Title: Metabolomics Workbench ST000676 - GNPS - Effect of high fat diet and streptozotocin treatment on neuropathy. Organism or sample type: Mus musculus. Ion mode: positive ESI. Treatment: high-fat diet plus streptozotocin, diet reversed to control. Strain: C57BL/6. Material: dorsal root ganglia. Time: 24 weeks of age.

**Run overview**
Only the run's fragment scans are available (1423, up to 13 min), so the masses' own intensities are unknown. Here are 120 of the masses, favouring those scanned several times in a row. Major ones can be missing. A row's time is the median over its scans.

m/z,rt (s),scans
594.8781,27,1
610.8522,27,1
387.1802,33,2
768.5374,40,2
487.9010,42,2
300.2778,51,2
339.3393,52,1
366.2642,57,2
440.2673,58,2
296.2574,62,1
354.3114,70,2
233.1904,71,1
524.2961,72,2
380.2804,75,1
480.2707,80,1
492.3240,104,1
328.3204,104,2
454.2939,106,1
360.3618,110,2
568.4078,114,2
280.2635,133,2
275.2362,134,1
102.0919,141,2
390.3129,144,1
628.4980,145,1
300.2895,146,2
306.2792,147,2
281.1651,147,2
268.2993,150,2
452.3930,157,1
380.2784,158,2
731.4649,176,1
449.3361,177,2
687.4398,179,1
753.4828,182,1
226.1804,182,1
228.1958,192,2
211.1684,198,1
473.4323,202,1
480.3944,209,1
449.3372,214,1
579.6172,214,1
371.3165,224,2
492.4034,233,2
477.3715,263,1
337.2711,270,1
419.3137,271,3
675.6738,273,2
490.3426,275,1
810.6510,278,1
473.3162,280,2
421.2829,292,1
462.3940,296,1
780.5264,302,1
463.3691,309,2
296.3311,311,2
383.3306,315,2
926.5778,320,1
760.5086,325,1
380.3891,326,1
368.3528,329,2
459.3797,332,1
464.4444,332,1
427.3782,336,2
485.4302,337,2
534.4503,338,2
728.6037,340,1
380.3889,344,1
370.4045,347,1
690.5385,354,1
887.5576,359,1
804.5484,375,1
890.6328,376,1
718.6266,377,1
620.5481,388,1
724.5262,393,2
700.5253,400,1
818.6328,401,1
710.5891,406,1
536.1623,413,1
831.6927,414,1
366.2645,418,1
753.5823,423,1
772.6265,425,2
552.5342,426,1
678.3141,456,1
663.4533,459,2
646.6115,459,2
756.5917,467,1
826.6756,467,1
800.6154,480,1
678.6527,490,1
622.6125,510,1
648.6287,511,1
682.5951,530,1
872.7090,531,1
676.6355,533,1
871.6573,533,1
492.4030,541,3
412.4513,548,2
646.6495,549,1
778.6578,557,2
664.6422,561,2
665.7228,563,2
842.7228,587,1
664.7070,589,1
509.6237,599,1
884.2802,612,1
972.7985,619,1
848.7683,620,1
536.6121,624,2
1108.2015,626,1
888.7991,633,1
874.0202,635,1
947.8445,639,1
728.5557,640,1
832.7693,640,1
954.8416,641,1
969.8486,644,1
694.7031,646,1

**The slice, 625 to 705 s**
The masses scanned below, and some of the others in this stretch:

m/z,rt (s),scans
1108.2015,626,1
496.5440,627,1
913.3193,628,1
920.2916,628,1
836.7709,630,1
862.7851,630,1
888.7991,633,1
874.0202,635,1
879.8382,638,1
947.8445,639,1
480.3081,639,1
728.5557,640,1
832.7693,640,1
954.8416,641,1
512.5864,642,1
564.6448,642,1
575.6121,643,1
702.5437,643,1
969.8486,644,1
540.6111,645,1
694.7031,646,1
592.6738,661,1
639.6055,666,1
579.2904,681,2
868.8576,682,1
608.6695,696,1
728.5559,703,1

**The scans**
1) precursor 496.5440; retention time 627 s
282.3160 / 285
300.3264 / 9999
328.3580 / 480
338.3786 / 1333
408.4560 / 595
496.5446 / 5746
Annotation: Composition C33H70NO+; not identified further.
Assigned peaks: 496.5446 C33H70NO+ precursor; 408.4560 C28H58N+ (loss of C5H12O); 338.3786 C23H48N+; 328.3580 C21H46NO+; 300.3264 C19H42NO+

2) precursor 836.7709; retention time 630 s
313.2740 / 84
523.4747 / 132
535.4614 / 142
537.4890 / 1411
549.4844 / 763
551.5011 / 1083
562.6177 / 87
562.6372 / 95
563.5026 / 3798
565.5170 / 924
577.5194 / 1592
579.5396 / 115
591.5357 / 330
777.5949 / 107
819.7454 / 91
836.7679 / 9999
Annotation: triacylglycerol; TG 49:1; C52H98O6; [M+NH4]+. Sum composition; the individual chains are not resolved.
Assigned peaks: 836.7679 C52H102NO6+ precursor; 591.5357 C38H71O4+; 577.5194 C37H69O4+; 563.5026 C36H67O4+; 537.4890 C34H65O4+

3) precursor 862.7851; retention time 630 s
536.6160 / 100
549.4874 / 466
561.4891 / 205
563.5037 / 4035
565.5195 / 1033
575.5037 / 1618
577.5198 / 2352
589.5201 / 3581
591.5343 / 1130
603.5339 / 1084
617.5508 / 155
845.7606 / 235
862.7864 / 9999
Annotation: Lipid: TG 51:2 (C54H100O6, [M+NH4]+).
Assigned peaks: 862.7864 C54H104NO6+ precursor; 845.7606 C54H101O6+ (loss of NH3); 603.5339 C39H71O4+; 591.5343 C38H71O4+; 589.5201 C38H69O4+; 577.5198 C37H69O4+; 575.5037 C37H67O4+; 565.5195 C36H69O4+; 563.5037 C36H67O4+; 561.4891 C36H65O4+; 549.4874 C35H65O4+

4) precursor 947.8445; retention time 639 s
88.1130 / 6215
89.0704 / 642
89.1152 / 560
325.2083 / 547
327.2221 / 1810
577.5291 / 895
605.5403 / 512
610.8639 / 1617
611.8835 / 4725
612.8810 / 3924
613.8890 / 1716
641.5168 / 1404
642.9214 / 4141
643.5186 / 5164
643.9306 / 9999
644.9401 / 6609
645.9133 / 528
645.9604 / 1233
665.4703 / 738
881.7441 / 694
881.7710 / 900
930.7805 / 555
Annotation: Low-mass fragments fit 89.0704 C3H9N2O+, 88.1130 C5H14N+.

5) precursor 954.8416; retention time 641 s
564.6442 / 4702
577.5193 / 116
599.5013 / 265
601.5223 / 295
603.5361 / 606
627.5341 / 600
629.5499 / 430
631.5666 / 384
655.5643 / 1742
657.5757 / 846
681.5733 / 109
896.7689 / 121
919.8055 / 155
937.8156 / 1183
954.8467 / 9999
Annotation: Composition C61H112NO6+; not identified further. Likely class: Glycerolipids.
Assigned peaks: 954.8467 C61H112NO6+ precursor; 655.5643 C43H75O4+; 631.5666 C41H75O4+; 629.5499 C41H73O4+; 627.5341 C41H71O4+; 603.5361 C39H71O4+; 601.5223 C39H69O4+; 564.6442 C39H82N+

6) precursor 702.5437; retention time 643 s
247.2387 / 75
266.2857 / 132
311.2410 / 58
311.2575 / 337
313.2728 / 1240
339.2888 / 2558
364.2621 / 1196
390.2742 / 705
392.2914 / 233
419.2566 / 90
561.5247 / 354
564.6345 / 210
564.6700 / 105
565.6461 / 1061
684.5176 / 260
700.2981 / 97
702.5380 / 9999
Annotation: C39H76NO7P, [M+H]+: PE O-34:2 or an isomer (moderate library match). Only the total of carbons and double bonds is known.
Assigned peaks: 702.5380 C39H77NO7P+ precursor; 364.2621 C18H39NO4P+; 339.2888 C21H39O3+; 313.2728 C19H37O3+; 311.2575 C19H35O3+; 266.2857 C18H36N+

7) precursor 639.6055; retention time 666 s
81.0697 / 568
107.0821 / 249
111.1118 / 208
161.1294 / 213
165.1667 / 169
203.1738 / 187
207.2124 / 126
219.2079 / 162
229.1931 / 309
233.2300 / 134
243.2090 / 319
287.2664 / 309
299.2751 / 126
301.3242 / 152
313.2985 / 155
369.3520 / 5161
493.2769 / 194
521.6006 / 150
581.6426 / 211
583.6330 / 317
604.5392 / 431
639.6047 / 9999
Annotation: Low-mass fragments fit 81.0697 C6H9+. Tentative formulas, best first: C44H79O2+, score 0.39.

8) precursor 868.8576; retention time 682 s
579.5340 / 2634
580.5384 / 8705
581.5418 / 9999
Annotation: Tentative composition C55H112NO5+. The selected precursor is its M+2 isotope peak.

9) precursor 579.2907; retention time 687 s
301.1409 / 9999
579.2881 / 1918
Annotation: Composition C32H44NaO8+; not identified further. A better scan would help confirm this.
Assigned peaks: 579.2881 C32H44NaO8+ precursor; 301.1409 C16H22NaO4+

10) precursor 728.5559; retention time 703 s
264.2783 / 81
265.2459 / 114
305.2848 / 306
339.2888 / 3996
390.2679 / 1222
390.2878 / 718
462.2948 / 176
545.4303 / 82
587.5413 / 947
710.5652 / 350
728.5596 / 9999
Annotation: Tentative composition C41H79NO7P+. Likely class: Glycerophospholipids. A better scan would help confirm this.
Assigned peaks: 728.5596 C41H79NO7P+ precursor; 587.5413 C39H71O3+; 339.2888 C21H39O3+; 305.2848 C21H37O+

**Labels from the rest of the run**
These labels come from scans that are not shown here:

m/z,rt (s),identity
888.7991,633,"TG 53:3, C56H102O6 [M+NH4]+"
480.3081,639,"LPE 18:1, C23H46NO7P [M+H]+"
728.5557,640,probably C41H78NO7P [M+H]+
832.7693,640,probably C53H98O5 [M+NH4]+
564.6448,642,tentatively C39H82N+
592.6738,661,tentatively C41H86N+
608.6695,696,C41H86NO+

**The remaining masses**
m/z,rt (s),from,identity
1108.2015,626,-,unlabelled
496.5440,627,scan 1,C33H70NO+
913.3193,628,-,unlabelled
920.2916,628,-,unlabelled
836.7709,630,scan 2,"TG 49:1, C52H98O6 [M+NH4]+"
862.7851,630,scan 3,"TG 51:2, C54H100O6 [M+NH4]+"
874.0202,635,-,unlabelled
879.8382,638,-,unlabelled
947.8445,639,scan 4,unlabelled
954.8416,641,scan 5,C61H112NO6+
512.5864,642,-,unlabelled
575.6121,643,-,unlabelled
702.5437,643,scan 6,"tentatively PE O-34:2 or an isomer, C39H76NO7P [M+H]+"
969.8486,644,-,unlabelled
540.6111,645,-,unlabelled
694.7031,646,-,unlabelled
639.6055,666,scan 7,unlabelled
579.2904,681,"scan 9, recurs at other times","probably C32H44NaO8+ (perhaps background, or a peak's tail)"
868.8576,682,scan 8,perhaps an isotope peak of C55H112NO5+
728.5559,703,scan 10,tentatively C41H79NO7P+